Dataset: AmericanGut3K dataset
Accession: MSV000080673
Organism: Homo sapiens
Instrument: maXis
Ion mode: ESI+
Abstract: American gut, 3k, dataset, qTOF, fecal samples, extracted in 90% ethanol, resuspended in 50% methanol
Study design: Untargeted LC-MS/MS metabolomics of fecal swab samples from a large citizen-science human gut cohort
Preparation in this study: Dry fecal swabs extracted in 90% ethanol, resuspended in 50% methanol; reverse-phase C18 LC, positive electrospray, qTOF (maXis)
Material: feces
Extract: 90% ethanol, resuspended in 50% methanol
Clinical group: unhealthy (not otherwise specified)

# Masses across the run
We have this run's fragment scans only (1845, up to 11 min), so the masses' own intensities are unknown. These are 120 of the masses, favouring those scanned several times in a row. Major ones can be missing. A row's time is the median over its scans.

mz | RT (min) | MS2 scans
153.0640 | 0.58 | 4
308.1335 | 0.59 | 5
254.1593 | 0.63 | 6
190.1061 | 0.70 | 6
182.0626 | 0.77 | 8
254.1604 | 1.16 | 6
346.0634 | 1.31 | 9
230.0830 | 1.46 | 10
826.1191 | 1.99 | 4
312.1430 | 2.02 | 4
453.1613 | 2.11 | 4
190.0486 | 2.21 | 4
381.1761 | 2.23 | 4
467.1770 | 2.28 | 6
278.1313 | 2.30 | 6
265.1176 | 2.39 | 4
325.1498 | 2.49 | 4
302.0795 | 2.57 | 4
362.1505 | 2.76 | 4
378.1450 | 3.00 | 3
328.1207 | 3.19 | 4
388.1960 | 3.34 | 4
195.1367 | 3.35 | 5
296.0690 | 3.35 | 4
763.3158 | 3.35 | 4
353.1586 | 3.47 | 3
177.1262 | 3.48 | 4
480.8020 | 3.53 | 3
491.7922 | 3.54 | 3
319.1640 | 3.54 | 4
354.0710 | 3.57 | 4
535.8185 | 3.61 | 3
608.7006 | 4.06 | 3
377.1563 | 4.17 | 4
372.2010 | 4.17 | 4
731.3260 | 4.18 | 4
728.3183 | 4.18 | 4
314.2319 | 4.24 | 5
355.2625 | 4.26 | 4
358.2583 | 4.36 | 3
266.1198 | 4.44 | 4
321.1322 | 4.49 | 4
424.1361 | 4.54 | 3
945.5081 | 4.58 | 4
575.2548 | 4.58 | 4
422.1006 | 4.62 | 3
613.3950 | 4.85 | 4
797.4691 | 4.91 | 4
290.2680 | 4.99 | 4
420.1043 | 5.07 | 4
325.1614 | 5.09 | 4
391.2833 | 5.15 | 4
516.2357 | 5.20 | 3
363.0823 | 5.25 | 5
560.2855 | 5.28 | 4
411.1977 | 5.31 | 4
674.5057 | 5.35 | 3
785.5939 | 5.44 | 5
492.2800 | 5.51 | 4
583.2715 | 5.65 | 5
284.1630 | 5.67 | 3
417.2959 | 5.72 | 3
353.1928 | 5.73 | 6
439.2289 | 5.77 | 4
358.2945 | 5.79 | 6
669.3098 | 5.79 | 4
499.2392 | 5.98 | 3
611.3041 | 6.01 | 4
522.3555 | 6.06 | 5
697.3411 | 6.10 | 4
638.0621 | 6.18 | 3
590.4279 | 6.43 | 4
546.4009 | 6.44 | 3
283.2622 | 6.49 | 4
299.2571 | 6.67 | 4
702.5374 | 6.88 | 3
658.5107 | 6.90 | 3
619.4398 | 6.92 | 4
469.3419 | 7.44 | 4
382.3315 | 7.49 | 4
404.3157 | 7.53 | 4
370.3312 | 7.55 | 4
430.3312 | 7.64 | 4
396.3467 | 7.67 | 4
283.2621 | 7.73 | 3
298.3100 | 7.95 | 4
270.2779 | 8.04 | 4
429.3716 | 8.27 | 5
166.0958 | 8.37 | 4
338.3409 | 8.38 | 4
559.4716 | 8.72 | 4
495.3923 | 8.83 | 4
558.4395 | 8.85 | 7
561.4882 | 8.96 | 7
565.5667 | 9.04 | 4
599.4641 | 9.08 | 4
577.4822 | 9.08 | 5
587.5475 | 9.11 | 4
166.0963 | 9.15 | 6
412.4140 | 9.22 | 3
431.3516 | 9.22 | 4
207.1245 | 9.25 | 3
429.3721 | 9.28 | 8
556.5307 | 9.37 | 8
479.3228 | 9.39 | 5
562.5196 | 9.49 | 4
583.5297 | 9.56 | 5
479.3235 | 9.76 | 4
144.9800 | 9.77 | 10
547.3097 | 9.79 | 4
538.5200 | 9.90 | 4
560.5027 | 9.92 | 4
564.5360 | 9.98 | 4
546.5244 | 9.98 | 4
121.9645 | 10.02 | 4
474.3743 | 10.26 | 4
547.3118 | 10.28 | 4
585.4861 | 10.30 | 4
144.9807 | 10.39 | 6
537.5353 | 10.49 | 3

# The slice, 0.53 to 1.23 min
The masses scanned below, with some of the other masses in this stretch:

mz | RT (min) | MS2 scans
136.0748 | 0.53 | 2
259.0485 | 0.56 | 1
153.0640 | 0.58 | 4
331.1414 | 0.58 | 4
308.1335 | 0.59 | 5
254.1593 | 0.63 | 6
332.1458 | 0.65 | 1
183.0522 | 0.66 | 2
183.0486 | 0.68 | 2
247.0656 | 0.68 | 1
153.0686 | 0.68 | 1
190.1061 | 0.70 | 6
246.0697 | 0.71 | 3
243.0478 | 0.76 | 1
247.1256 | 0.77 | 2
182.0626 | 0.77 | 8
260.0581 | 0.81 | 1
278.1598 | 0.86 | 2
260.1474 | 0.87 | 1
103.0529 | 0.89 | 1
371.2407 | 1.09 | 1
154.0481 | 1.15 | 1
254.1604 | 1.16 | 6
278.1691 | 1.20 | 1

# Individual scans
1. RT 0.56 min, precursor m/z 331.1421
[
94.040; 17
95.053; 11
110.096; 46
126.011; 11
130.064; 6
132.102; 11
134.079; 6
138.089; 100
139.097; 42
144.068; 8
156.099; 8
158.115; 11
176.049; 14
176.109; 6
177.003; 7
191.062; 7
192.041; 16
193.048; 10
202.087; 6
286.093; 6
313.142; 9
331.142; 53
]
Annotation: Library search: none. Formula candidates: C13H23N4O4S+, score 0.08. By mass alone: 134.079 C5H12NO3+, 110.096 C7H12N+.

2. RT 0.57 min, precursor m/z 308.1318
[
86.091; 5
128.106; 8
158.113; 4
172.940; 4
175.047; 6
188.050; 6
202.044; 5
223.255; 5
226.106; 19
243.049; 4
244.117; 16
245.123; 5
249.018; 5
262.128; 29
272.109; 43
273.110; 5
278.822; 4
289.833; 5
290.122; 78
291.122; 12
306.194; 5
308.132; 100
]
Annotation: Ion C12H22NO8+, likely [M+H]+ of C12H21NO8; structure open. Estimated probability 0.91. Likely class: Carboxylic acids and derivatives. A better scan would help confirm this.
Peaks:
- 128.106 C7H14NO+
- 226.106 C11H16NO4+
- 244.117 C11H18NO5+ loss of CH2O2 + H2O
- 262.128 C11H20NO6+ loss of CH2O2
- 272.109 C12H18NO6+ loss of 2 H2O
- 290.122 C12H20NO7+ loss of H2O
- 308.132 C12H22NO8+ precursor

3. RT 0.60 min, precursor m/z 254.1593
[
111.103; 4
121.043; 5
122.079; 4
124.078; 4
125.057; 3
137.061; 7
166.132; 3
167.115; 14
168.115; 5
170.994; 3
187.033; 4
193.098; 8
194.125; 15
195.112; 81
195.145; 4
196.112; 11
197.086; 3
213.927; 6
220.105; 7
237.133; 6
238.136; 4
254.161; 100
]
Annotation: Ion C11H20N5O2+, likely [M+H]+ of C11H19N5O2; structure open. A better scan would help confirm this. Estimated probability 0.74.
Candidates for C11H19N5O2 [M+H]+, with the chance of each:
- Verpacamide A, NC(N)=NCCCC1NC(=O)C2CCCN2C1=O 0.33
- something else 0.67
Peaks:
- 194.125 C10H16N3O+ loss of CH4N2O
- 195.112 C10H15N2O2+ loss of CH5N3
- 237.133 C11H17N4O2+ loss of NH3
- 254.161 C11H20N5O2+ precursor

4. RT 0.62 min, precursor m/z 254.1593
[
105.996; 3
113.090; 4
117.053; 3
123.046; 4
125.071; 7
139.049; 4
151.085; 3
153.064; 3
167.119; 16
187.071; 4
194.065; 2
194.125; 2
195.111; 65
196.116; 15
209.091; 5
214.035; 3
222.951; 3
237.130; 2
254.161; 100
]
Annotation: Ion C11H20N5O2+, likely [M+H]+ of C11H19N5O2; structure open. A better scan would help confirm this. Estimated probability 0.72.
Candidates for C11H19N5O2 [M+H]+, with the chance of each:
- Verpacamide A, NC(N)=NCCCC1NC(=O)C2CCCN2C1=O 0.33
- something else 0.67
Peaks:
- 125.071 C6H9N2O+
- 139.049 C6H7N2O2+
- 151.085 C8H11N2O+
- 195.111 C10H15N2O2+ loss of CH5N3
- 254.161 C11H20N5O2+ precursor

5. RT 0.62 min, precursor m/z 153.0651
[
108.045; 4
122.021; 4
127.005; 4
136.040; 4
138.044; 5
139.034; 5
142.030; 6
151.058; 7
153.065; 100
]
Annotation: Ion C7H9N2O2+, likely [M+H]+ of C7H8N2O2; structure open.

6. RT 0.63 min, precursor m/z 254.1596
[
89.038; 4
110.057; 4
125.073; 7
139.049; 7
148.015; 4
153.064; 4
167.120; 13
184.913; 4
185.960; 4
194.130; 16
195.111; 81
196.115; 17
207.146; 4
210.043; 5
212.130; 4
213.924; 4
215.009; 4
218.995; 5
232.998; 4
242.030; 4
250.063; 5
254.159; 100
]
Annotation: Ion C11H20N5O2+, likely [M+H]+ of C11H19N5O2; structure open. A better scan would help confirm this. Estimated probability 0.74.
Candidates for C11H19N5O2 [M+H]+, with the chance of each:
- Verpacamide A, NC(N)=NCCCC1NC(=O)C2CCCN2C1=O 0.33
- something else 0.67
Peaks:
- 89.038 C7H5+
- 139.049 C6H7N2O2+
- 153.064 C7H9N2O2+
- 195.111 C10H15N2O2+ loss of CH5N3
- 254.159 C11H20N5O2+ precursor

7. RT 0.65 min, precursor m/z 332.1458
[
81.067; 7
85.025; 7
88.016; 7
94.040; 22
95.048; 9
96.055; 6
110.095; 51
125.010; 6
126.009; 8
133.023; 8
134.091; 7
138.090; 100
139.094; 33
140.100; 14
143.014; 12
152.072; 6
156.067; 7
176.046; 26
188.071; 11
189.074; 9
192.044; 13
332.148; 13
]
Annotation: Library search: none. Formula: undetermined.

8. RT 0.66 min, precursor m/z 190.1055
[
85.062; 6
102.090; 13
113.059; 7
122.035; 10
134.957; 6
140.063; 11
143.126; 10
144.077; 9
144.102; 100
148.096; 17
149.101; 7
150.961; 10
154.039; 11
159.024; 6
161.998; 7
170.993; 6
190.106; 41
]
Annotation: Composition C8H16NO4+; not identified further. A better scan would help confirm this. Estimated probability 0.95.
Peaks:
- 102.090 C5H12NO+ loss of C3H4O3
- 113.059 C6H9O2+ loss of C2H7NO2
- 144.102 C7H14NO2+ loss of CH2O2
- 148.096 C6H14NO3+ loss of C2H2O
- 190.106 C8H16NO4+ precursor

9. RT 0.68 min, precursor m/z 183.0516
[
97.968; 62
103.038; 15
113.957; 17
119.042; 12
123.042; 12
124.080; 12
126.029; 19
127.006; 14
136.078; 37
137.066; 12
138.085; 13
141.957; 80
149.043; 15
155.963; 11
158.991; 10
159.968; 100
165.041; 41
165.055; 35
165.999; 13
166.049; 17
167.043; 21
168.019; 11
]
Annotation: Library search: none. Formula: undetermined. Precursor loses H2O to 165.041. By mass alone: 103.038 C4H7O3+.

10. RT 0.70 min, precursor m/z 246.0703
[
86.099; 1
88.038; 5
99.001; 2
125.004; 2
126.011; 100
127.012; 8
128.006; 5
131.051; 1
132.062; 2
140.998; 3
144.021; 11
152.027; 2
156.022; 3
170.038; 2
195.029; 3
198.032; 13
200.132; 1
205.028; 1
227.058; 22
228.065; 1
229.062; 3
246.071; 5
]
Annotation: Likely iron adduct ion: FeC10H22OS+. Estimated probability 0.53.

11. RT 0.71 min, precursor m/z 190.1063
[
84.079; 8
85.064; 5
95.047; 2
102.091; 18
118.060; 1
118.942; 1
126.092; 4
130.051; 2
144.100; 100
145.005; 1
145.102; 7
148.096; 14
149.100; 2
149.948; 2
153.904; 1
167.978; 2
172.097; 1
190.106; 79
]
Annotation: Composition C8H16NO4+; not identified further. Estimated probability 1.00.
Peaks:
- 84.079 C5H10N+
- 85.064 C5H9O+
- 102.091 C5H12NO+ loss of C3H4O3
- 144.100 C7H14NO2+ loss of CH2O2
- 148.096 C6H14NO3+ loss of C2H2O
- 190.106 C8H16NO4+ precursor

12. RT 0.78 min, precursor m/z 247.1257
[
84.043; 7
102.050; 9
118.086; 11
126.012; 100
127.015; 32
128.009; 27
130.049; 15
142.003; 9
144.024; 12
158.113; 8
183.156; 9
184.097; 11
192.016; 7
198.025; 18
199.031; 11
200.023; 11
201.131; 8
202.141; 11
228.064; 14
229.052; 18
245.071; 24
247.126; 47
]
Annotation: Tentative composition C10H19N2O5+. A better scan would help confirm this.

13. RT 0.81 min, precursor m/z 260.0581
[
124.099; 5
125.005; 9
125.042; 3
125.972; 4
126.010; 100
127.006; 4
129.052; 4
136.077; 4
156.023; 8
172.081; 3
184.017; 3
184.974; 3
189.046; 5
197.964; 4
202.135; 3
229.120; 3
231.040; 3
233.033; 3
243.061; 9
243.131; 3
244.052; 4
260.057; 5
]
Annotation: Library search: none. Formula candidates: C10H14NO5S+, score 0.21.

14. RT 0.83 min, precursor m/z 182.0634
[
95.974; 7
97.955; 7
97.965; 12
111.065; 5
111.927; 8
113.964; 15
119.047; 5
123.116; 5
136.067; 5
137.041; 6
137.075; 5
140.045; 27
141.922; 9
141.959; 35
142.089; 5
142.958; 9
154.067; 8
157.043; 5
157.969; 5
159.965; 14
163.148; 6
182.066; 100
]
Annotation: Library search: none. Formula: undetermined. Precursor loses CO to 154.067, CH3NO to 137.041.

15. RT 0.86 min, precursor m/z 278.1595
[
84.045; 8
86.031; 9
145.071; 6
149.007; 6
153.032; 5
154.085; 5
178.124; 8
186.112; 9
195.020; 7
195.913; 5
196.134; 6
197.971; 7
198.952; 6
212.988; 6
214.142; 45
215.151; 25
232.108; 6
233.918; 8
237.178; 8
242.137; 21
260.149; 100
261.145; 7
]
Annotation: Ion C12H24NO6+, likely [M+H]+ of C12H23NO6; structure open. A better scan would help confirm this. Estimated probability 0.91.
Peaks:
- 84.045 C4H6NO+
- 149.007 C4H5O6+
- 186.112 C9H16NO3+ loss of C3H8O3
- 214.142 C11H20NO3+ loss of CH2O2 + H2O
- 242.137 C12H20NO4+ loss of 2 H2O
- 260.149 C12H22NO5+ loss of H2O

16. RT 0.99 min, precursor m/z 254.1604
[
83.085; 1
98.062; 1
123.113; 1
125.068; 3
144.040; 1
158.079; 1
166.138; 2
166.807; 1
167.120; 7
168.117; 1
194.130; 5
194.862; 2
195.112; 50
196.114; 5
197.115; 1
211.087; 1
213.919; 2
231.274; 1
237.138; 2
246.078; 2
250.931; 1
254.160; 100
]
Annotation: Tentatively Verpacamide A, NC(N)=NCCCC1NC(=O)C2CCCN2C1=O or a related isomer (C11H19N5O2, [M+H]+). Estimated probability 0.62. Likely class: Carboxylic acids and derivatives. A better scan would help confirm this.
Peaks:
- 195.112 C10H15N2O2+ loss of CH5N3
- 254.160 C11H20N5O2+ precursor

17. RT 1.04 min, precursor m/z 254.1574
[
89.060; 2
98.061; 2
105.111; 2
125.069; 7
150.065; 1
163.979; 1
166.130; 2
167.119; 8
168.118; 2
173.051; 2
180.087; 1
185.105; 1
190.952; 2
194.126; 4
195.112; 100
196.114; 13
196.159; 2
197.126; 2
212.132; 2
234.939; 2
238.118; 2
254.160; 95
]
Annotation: Tentatively Verpacamide A, NC(N)=NCCCC1NC(=O)C2CCCN2C1=O or a related isomer (C11H19N5O2, [M+H]+). Estimated probability 0.56. Likely class: Carboxylic acids and derivatives. A better scan would help confirm this.
Peaks:
- 125.069 C6H9N2O+
- 194.126 C10H16N3O+ loss of CH4N2O
- 195.112 C10H15N2O2+ loss of CH5N3
- 254.160 C11H20N5O2+ precursor

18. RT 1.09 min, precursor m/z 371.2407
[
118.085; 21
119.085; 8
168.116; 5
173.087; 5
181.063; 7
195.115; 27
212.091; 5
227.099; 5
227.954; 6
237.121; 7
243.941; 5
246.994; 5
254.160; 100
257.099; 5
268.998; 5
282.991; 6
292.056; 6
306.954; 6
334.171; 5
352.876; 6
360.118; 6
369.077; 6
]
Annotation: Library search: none. Formula: undetermined. By mass alone: 119.085 C9H11+, 118.085 C5H12NO2+.

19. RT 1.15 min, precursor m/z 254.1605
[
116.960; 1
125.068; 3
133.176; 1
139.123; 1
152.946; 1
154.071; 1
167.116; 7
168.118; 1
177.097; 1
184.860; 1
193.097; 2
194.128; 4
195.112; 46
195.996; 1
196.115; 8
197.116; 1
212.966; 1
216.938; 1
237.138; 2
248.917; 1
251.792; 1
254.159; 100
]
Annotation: Tentatively Verpacamide A, NC(N)=NCCCC1NC(=O)C2CCCN2C1=O or a related isomer (C11H19N5O2, [M+H]+). Estimated probability 0.66. Likely class: Carboxylic acids and derivatives.
Peaks:
- 167.116 C9H15N2O+ loss of C2H5N3O
- 194.128 C10H16N3O+ loss of CH4N2O
- 195.112 C10H15N2O2+ loss of CH5N3
- 254.159 C11H20N5O2+ precursor

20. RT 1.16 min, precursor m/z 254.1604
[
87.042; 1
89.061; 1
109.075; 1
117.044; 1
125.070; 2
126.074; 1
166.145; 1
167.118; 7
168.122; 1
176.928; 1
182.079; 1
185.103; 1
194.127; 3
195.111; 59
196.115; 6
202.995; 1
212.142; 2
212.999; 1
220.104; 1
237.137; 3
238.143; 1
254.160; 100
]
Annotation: Tentatively Verpacamide A, NC(N)=NCCCC1NC(=O)C2CCCN2C1=O or a related isomer (C11H19N5O2, [M+H]+). Estimated probability 0.58. Likely class: Carboxylic acids and derivatives.
Peaks:
- 167.118 C9H15N2O+ loss of C2H5N3O
- 194.127 C10H16N3O+ loss of CH4N2O
- 195.111 C10H15N2O2+ loss of CH5N3
- 254.160 C11H20N5O2+ precursor

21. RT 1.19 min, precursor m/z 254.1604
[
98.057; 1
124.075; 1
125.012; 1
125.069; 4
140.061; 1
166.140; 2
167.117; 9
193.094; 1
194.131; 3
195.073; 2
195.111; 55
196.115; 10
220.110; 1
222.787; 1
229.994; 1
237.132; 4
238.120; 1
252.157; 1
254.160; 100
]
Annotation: Tentatively Verpacamide A, NC(N)=NCCCC1NC(=O)C2CCCN2C1=O or a related isomer (C11H19N5O2, [M+H]+). Estimated probability 0.58. Likely class: Carboxylic acids and derivatives.
Peaks:
- 167.117 C9H15N2O+ loss of C2H5N3O
- 195.111 C10H15N2O2+ loss of CH5N3
- 237.132 C11H17N4O2+ loss of NH3

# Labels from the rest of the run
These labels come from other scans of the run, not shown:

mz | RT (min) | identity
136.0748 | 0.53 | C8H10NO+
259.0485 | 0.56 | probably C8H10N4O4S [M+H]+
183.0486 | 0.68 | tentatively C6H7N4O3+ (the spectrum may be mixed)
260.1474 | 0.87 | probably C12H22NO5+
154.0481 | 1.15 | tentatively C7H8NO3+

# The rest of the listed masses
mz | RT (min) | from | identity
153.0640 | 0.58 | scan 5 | probably C7H8N2O2 [M+H]+
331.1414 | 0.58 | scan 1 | unassigned
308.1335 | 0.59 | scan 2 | probably C12H21NO8 [M+H]+
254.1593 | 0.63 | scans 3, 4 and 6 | probably C11H19N5O2 [M+H]+
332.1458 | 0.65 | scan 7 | unassigned
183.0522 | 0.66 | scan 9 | unassigned
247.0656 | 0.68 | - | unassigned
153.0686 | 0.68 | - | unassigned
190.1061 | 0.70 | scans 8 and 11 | probably C8H16NO4+
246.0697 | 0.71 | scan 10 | probably an iron adduct ion
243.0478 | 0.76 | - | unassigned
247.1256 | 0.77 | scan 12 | tentatively C10H19N2O5+
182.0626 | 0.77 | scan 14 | unassigned
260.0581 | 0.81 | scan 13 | unassigned
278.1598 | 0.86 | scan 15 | probably C12H23NO6 [M+H]+
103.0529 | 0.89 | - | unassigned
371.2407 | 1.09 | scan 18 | unassigned
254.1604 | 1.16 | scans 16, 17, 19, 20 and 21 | tentatively Verpacamide A or an isomer, C11H19N5O2 [M+H]+
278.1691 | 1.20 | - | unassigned